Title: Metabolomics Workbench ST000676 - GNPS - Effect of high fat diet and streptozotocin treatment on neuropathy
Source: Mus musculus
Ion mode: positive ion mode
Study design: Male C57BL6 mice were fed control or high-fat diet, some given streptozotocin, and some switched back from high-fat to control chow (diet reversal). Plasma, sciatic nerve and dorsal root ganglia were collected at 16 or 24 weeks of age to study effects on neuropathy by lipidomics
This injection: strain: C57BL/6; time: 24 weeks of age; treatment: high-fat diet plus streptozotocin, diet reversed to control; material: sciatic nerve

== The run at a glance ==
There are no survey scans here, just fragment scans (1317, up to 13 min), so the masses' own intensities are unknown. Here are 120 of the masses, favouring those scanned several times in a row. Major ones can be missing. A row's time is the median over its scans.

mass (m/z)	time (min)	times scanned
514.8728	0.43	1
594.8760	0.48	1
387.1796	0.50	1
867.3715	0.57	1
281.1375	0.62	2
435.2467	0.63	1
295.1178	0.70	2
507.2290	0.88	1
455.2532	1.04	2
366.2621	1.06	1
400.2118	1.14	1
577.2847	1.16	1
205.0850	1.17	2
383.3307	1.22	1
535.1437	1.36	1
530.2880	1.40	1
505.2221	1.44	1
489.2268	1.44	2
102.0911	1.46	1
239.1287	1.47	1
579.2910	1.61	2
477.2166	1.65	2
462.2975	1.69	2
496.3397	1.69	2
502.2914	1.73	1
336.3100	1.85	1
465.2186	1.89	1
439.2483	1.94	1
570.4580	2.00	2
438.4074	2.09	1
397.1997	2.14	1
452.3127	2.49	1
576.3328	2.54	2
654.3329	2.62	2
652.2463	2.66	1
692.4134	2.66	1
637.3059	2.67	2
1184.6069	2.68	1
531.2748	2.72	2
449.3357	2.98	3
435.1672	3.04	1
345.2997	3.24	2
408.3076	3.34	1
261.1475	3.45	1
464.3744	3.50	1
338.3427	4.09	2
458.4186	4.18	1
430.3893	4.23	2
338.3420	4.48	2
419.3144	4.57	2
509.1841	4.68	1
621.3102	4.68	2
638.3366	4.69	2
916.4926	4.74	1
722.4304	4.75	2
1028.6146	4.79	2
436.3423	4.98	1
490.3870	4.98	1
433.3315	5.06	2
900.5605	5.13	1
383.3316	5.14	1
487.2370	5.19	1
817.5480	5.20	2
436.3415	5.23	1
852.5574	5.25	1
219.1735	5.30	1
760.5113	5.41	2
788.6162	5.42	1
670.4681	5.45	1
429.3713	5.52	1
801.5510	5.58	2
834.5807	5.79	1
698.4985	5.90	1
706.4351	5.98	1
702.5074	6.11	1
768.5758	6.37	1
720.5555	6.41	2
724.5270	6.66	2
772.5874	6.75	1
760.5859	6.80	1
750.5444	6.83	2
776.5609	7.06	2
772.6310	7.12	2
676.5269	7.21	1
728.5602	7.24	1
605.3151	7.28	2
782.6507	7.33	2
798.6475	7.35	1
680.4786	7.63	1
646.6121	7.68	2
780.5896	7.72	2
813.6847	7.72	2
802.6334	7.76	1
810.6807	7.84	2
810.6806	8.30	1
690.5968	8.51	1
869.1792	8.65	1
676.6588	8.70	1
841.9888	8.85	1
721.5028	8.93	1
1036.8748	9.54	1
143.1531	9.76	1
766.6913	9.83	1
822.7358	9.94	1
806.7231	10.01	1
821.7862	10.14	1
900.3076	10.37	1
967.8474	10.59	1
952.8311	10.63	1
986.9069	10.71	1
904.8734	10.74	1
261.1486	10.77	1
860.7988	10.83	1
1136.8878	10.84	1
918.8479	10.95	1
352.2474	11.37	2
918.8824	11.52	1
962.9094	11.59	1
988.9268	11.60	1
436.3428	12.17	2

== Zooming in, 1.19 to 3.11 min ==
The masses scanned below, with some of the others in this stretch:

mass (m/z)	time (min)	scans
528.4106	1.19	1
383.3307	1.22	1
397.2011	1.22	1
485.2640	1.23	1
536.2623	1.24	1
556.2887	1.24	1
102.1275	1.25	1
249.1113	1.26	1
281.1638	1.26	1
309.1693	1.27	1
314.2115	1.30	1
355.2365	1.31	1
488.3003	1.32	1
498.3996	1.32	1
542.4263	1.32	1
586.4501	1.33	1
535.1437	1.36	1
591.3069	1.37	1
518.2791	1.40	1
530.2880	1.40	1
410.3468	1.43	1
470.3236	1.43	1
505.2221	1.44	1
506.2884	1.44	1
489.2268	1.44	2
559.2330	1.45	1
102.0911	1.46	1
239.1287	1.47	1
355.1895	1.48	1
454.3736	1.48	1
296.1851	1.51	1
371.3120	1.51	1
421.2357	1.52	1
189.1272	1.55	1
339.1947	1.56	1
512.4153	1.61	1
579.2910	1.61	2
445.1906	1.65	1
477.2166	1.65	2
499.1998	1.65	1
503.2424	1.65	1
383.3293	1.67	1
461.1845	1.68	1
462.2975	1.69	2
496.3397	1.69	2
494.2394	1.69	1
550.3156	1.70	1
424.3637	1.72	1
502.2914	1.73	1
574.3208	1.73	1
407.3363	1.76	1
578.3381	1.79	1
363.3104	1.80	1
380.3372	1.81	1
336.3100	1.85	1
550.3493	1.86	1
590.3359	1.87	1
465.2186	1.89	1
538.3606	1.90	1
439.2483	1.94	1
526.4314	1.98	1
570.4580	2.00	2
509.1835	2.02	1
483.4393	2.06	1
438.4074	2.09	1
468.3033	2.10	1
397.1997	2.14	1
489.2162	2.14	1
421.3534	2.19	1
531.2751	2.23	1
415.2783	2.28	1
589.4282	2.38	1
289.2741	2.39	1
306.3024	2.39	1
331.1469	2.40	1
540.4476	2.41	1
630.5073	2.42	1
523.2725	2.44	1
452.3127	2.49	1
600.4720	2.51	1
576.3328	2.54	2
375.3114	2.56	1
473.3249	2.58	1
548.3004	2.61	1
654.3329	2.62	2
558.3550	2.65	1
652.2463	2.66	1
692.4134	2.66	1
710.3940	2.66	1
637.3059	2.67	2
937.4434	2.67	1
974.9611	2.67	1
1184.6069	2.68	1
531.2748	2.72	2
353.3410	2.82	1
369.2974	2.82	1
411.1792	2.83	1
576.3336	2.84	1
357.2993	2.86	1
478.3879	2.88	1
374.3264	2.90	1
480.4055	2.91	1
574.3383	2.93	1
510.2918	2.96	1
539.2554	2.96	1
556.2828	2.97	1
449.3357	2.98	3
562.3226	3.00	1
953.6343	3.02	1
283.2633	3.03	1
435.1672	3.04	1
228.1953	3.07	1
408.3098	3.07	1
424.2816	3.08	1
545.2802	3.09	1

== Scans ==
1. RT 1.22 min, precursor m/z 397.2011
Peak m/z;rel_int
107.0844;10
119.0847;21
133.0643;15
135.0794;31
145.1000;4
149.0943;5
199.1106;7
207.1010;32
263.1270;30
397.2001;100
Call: Assigned ions: 263.1270 C15H19O4+, 207.1010 C12H15O3+, 135.0794 C9H11O+, 119.0847 C9H11+. Best ion formula, uncertain: C24H29O5+. (p = 0.58).
Ranked candidates for C24H30O6 [M+H-H2O]+:
Dimethyldibenzylidene sorbitol, Cc1ccc(C2OC3COC(c4ccc(C)c(C)c4)OC3C(C(O)CO)O2)cc1C (10%)
Cc1cc(C)cc(C2OC3COC(c4cc(C)cc(C)c4)OC3C(C(O)CO)O2)c1 (3%)
other (87%)

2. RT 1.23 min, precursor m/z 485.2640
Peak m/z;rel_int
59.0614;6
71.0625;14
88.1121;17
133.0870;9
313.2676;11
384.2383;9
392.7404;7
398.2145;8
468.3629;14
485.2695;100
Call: Fragments with one fitting formula: 88.1121 C5H14N+.

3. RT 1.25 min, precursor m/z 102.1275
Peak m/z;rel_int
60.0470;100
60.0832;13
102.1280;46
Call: Best ion formula, uncertain: C6H16N+.

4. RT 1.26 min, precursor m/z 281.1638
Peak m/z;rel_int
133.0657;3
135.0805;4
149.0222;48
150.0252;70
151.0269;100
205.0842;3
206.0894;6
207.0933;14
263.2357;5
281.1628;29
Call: Best ion formula, uncertain: C16H23O4+. What was isolated is the M+2 isotope of that ion.

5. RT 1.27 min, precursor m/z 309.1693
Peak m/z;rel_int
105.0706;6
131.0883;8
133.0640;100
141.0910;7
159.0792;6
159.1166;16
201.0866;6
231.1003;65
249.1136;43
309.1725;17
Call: Best ion formula, uncertain: C17H25O5+. A better scan would help confirm this. (p = 0.73)

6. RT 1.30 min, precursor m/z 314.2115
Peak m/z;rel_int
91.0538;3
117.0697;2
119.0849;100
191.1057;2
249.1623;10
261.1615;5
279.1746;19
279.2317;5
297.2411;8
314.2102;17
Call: Losses from the precursor: H2O + NH3 to 279.1746. Fragments: 279.1746 C20H23O+, 249.1623 C19H21+, 119.0849 C9H11+. Likely formula C20H24O2 ([M+NH4]+, ion C20H28NO2+). (p = 0.79)

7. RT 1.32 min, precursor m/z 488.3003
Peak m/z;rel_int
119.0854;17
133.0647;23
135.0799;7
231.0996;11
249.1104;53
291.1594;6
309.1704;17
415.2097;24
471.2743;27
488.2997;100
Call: Losses from the precursor: NH3 to 471.2743. Fragments: 471.2743 C28H39O6+, 415.2097 C24H31O6+, 249.1104 C14H17O4+. Best ion formula, uncertain: C28H42NO6+. (p = 0.89)

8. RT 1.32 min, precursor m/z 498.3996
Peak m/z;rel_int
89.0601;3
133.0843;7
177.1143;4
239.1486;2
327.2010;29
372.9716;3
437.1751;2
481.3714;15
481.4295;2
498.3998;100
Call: Losses from the precursor: NH3 to 481.3714. Tentatively CCCCCCCCCCCOCCOCCOCCOCCOCCOCCOCCO or a related isomer (C25H52O8, [M+NH4]+). (p = 0.51) Class: Organooxygen compounds. A better scan would help confirm this.

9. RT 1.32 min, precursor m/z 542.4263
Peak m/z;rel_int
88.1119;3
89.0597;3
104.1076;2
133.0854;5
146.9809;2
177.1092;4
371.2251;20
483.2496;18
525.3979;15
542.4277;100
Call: Losses from the precursor: NH3 to 525.3979. Fragment formulas: 525.3979 C27H57O9+, 371.2251 C16H35O9+. Tentatively CCCCCCCCCCCOCCOCCOCCOCCOCCOCCOCCOCCO or a related isomer (C27H56O9, [M+NH4]+). (p = 0.58) Class: Organooxygen compounds.

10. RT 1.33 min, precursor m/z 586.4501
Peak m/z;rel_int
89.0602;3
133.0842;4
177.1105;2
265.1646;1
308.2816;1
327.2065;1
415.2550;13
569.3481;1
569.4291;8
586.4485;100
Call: Likely formula C29H60O10 ([M+NH4]+, ion C29H64NO10+). A better scan would help confirm this. (p = 0.71).
Ranked candidates for C29H60O10 [M+NH4]+:
CCCCCCCCCCCOCCOCCOCCOCCOCCOCCOCCOCCOCCO (39%)
other (61%)

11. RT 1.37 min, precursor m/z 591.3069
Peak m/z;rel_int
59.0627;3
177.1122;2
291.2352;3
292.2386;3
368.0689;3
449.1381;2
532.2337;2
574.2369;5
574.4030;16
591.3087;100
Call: Losses from the precursor: C3H9N to 532.2337.

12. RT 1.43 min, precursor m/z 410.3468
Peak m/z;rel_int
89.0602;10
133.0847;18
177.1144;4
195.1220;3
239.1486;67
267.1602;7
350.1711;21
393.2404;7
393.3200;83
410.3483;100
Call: Losses from the precursor: NH3 to 393.3200. Tentatively 2-[2-[2-[2-(2-undecoxyethoxy)ethoxy]ethoxy]ethoxy]ethanol, CCCCCCCCCCCOCCOCCOCCOCCOCCO or a related isomer (C21H44O6, [M+NH4]+). (p = 0.55) Class: Organooxygen compounds.

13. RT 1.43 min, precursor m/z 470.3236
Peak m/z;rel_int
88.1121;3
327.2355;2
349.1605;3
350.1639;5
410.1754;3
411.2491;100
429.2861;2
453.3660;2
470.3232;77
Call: Losses from the precursor: C3H9N to 411.2491. A weak lead: CAR 20:4, C27H45NO4, [M+Na]+. (p = 0.60)

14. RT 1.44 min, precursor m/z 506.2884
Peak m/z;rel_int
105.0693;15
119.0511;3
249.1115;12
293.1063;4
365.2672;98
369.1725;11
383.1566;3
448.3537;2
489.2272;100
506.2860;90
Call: Losses from the precursor: C2H8NO4P to 365.2672. Assigned ions: 365.2672 C22H37O4+, 249.1115 C14H17O4+, 105.0693 C8H9+. Best ion formula, uncertain: C24H45NO8P+. (p = 0.69) Class: Glycerophospholipids.

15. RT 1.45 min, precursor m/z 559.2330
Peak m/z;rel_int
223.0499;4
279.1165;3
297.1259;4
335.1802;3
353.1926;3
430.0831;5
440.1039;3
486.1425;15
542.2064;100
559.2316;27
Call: Losses from the precursor: NH3 to 542.2064. Formula candidates: C34H31N4O4+ 0.49.

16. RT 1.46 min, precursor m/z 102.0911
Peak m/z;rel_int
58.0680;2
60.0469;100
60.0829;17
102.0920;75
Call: Best ion formula, uncertain: C5H12NO+.

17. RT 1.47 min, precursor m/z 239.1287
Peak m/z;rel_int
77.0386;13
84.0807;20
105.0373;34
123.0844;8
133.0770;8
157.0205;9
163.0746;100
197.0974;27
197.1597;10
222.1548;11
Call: Fragments with one fitting formula: 84.0807 C5H10N+, 77.0386 C6H5+.

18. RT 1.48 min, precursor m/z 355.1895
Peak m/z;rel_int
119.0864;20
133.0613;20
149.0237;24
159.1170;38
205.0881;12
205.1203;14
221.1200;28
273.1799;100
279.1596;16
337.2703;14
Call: Fragments with one fitting formula: 159.1170 C12H15+.

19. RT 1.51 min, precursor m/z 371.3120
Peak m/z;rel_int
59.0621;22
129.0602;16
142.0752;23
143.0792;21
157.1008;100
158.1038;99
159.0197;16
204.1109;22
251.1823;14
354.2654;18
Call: Fragments with one fitting formula: 157.1008 C12H13+.

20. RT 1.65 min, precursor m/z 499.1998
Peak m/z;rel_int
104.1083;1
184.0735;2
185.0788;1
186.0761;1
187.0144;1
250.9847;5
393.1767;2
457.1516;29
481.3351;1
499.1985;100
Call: Losses from the precursor: C3H6 to 457.1516. Best ion formula, uncertain: C22H38NaO7P2+. This ion alone may not settle the call. (p = 0.67)

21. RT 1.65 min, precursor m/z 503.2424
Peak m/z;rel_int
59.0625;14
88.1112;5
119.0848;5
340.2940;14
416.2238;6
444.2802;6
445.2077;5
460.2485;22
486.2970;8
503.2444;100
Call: Fragments with one fitting formula: 119.0848 C9H11+, 88.1112 C5H14N+.

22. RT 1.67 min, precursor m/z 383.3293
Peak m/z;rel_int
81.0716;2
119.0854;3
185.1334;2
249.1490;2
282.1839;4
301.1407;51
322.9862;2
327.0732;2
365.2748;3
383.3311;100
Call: Best ion formula, uncertain: C27H43O+. This spectrum alone may not be enough to confirm it.

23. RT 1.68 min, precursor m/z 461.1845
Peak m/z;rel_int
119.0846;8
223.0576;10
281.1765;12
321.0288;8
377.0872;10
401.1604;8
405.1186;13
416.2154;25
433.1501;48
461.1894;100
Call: Fragments with one fitting formula: 119.0846 C9H11+.

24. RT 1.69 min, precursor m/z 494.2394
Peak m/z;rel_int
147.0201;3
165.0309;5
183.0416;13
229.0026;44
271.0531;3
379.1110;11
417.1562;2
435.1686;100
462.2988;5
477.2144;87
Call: Formula candidates: C25H37ClN3O5+ 0.08.

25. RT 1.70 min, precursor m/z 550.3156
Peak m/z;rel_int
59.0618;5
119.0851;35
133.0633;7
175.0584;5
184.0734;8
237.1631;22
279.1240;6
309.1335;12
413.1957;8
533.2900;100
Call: Losses from the precursor: NH3 to 533.2900. Fragments with one fitting formula: 119.0851 C9H11+. Formula candidates: C25H48N3O8S+ 0.19.

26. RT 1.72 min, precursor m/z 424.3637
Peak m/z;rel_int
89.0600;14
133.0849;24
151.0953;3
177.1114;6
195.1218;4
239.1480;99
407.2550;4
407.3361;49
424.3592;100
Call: Losses from the precursor: NH3 to 407.3361. Fragments with one fitting formula: 89.0600 C4H9O2+.

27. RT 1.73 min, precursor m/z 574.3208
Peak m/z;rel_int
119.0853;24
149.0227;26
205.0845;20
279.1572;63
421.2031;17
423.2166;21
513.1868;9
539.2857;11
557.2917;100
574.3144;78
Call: Losses from the precursor: NH3 to 557.2917. Fragments with one fitting formula: 119.0853 C9H11+.

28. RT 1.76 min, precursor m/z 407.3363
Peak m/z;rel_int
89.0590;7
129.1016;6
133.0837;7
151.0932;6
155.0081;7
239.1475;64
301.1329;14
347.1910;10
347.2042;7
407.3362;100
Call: Tentatively Laureth-5, CCCCCCCCCCCCOCCOCCOCCOCCOCCO or a related isomer (C22H46O6, [M+H]+). A better scan would help confirm this. (p = 0.67).
Ranked candidates for C22H46O6 [M+H]+:
Laureth-5, CCCCCCCCCCCCOCCOCCOCCOCCOCCO (31%)
other (69%)

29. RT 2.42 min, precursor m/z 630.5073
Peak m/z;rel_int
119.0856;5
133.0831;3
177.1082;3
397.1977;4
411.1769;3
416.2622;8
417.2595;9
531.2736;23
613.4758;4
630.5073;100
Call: Best ion formula, uncertain: C32H70NO10+. What was isolated is the M+2 isotope of that ion.

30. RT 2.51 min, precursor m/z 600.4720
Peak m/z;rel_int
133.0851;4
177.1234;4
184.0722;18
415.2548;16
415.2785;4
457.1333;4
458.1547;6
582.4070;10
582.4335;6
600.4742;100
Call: No annotation.

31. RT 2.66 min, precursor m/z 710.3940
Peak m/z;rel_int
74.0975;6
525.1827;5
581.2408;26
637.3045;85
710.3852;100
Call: Formula candidates: C33H60NO15+ 0.23.

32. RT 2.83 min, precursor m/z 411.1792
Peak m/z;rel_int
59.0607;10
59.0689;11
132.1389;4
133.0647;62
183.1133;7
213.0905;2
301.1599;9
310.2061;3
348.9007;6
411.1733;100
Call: Fragments with one fitting formula: 132.1389 C7H18NO+, 59.0607 C2H7N2+.

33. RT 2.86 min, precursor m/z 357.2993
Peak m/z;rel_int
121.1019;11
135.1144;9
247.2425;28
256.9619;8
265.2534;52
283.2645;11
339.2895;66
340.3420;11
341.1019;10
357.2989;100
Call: Losses from the precursor: H2O to 339.2895. Likely formula C21H40O4 ([M+H]+, ion C21H41O4+). A better scan would help confirm this. (p = 0.83)

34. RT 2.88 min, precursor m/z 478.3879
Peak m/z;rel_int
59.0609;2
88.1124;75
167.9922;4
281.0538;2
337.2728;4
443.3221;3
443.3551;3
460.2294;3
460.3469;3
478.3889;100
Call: Ion formula C29H52NO4+; adduct and structure open. A better scan would help confirm this. (p = 0.95)

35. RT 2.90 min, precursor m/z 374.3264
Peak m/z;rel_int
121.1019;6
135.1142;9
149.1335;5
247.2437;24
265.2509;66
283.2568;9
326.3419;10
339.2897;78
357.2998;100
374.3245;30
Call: Elutes with scan 33, and together they fit one molecule, C21H40O4, as [M+H]+ there and [M+NH4]+ here. That would make the ion C21H44NO4+.

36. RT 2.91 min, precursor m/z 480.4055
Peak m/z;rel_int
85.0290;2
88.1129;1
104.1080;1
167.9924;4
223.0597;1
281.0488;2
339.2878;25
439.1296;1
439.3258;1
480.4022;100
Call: Formula candidates: C29H54NO4+ 0.84. If right, neutral C29H53NO4, [M+H]+. Assuming C29H54NO4+: fragment formulas: 339.2878 C21H39O3+, 85.0290 C4H5O2+.

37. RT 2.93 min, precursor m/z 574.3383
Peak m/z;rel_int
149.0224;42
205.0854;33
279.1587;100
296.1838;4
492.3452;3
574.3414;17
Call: Best ion formula, uncertain: C32H48NO8+. This ion alone may not settle the call. (p = 0.80)

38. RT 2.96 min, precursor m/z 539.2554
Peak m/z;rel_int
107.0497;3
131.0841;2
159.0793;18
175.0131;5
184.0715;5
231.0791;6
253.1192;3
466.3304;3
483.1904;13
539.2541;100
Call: Losses from the precursor: C4H8 to 483.1904. Fragments with one fitting formula: 107.0497 C7H7O+.

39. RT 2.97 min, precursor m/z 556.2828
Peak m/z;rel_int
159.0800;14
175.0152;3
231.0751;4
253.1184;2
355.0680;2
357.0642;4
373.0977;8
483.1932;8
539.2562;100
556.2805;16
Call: Losses from the precursor: NH3 to 539.2562. Formula candidates: C24H43N3NaO10+ 0.65. If right, neutral C24H43N3O10, [M+Na]+. Assuming C24H43N3NaO10+: assigned ions: 539.2562 C24H40N2NaO10+, 483.1932 C20H32N2NaO10+, 159.0800 C11H11O+.

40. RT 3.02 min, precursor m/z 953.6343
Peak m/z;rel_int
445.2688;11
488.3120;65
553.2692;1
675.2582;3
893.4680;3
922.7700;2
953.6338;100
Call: A weak lead: LPE O-18:1, C23H48NO6P, [2M+Na]+. This ion alone may not settle the call. (p = 0.59)

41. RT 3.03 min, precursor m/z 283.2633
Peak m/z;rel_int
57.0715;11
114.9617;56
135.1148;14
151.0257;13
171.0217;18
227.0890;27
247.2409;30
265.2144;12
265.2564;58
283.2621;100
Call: Losses from the precursor: 2 H2O to 247.2409.

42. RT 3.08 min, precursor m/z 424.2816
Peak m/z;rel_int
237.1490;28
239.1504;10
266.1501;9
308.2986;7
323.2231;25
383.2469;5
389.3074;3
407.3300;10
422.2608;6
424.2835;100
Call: Best ion formula, uncertain: C27H38NO3+. A better scan would help confirm this. (p = 0.66)

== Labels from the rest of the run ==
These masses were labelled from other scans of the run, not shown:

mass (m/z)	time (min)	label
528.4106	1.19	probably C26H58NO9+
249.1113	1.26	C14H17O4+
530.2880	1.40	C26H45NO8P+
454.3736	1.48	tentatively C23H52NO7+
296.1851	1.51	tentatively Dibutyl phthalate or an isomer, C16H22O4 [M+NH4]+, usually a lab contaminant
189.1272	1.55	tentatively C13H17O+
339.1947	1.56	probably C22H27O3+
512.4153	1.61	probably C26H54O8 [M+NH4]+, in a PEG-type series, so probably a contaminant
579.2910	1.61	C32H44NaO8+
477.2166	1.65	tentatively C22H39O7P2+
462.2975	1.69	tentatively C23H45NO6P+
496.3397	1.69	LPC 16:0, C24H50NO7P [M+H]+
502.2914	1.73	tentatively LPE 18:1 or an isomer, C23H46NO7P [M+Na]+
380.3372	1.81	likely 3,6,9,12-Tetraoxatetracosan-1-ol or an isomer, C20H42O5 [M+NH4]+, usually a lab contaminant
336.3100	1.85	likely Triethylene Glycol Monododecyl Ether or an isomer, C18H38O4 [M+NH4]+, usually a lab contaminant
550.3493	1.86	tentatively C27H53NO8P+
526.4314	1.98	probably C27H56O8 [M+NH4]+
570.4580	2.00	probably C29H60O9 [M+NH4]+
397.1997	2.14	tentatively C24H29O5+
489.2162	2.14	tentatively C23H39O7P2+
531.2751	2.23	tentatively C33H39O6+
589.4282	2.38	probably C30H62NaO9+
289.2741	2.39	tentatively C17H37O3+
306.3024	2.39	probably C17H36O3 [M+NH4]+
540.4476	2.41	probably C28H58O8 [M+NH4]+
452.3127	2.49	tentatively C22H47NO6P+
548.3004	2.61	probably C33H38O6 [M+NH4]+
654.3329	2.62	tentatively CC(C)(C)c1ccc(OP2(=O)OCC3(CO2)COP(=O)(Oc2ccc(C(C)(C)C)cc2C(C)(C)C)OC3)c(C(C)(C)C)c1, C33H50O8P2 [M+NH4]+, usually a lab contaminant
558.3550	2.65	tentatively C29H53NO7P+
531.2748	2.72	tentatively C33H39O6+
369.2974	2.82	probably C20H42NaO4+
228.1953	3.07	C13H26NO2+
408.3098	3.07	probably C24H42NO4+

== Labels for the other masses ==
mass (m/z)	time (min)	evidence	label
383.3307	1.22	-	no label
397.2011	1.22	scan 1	tentatively C24H29O5+
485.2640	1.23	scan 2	no label
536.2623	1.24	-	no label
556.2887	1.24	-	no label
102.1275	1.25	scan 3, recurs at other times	tentatively C6H16N+ (perhaps background, or a peak's tail)
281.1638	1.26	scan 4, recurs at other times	perhaps an isotope peak of C16H23O4+ (perhaps background, or a peak's tail)
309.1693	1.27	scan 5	tentatively C17H25O5+
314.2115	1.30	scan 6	probably C20H24O2 [M+NH4]+
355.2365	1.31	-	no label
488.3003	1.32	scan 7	tentatively C28H42NO6+
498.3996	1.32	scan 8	tentatively CCCCCCCCCCCOCCOCCOCCOCCOCCOCCOCCO or an isomer, C25H52O8 [M+NH4]+, usually a lab contaminant
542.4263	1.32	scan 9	tentatively CCCCCCCCCCCOCCOCCOCCOCCOCCOCCOCCOCCO or an isomer, C27H56O9 [M+NH4]+, usually a lab contaminant
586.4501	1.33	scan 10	probably C29H60O10 [M+NH4]+
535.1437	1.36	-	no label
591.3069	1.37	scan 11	no label
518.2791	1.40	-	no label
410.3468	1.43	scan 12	tentatively 2-[2-[2-[2-(2-undecoxyethoxy)ethoxy]ethoxy]ethoxy]ethanol or an isomer, C21H44O6 [M+NH4]+, usually a lab contaminant
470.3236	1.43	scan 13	tentatively CAR 20:4, C27H45NO4 [M+Na]+
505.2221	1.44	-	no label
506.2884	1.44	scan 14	tentatively C24H45NO8P+
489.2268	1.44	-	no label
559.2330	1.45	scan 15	no label
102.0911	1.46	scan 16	tentatively C5H12NO+
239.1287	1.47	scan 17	no label
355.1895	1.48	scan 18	no label
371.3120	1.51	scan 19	no label
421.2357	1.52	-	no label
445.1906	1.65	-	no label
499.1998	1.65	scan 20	tentatively C22H38NaO7P2+
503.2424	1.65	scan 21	no label
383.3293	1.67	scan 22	tentatively C27H43O+
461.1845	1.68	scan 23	no label
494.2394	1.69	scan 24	no label
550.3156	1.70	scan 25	no label
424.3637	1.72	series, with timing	probably [M+NH4]+ of the molecule that gives 407.3363 (tentatively Laureth-5 or an isomer), usually a lab contaminant
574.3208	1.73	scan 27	no label
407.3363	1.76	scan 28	tentatively Laureth-5 or an isomer, C22H46O6 [M+H]+, usually a lab contaminant
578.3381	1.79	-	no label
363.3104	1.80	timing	probably [M+H]+ of the molecule that gives 380.3372 (likely 3,6,9,12-Tetraoxatetracosan-1-ol or an isomer), usually a lab contaminant
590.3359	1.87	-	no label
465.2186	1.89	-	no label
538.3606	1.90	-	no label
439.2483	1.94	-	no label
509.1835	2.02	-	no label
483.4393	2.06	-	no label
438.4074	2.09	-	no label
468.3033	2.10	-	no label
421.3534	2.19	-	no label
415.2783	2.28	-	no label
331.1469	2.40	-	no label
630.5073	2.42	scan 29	perhaps an isotope peak of C32H70NO10+
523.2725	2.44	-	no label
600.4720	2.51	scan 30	no label
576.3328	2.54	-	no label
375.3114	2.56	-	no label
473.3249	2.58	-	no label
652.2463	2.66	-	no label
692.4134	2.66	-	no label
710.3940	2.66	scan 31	no label
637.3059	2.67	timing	probably [M+H]+ of the molecule that gives 654.3329 (C33H50O8P2), usually a lab contaminant
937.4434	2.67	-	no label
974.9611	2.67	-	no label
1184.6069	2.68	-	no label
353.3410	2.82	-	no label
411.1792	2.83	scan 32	no label
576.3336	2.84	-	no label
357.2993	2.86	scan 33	probably C21H40O4 [M+H]+
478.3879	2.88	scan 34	probably C29H52NO4+
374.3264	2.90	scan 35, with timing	probably [M+NH4]+ of the molecule that gives 357.2993 (C21H40O4)
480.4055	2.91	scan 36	no label
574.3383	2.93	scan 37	tentatively C32H48NO8+
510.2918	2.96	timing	probably [M+2Na-H]+ of the molecule that gives 953.6343 (tentatively LPE O-18:1)
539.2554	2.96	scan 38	no label
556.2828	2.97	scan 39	no label
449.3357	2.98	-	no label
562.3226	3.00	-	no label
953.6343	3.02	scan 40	tentatively LPE O-18:1, C23H48NO6P [2M+Na]+
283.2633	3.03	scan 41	no label
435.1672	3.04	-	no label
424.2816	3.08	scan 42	tentatively C27H38NO3+
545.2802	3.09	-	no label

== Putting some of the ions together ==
- At 1.76 min, 2 masses probably come from one molecule, tentatively Laureth-5 or an isomer (C22H46O6), usually a lab contaminant: 407.3363 [M+H]+ and 424.3637 [M+NH4]+.
- At 1.81 min, 2 masses probably come from one molecule, likely 3,6,9,12-Tetraoxatetracosan-1-ol or an isomer (C20H42O5), usually a lab contaminant: 380.3372 [M+NH4]+ and 363.3104 [M+H]+.
- At 2.62 min, 2 masses probably come from one molecule, tentatively CC(C)(C)c1ccc(OP2(=O)OCC3(CO2)COP(=O)(Oc2ccc(C(C)(C)C)cc2C(C)(C)C)OC3)c(C(C)(C)C)c1 (C33H50O8P2), usually a lab contaminant: 654.3329 [M+NH4]+ and 637.3059 [M+H]+.
- At 2.86 min, 2 masses probably come from one molecule, C21H40O4: 357.2993 [M+H]+ and 374.3264 [M+NH4]+.
- At 3.02 min, 2 masses probably come from one molecule, tentatively LPE O-18:1 (C23H48NO6P): 953.6343 [2M+Na]+ and 510.2918 [M+2Na-H]+.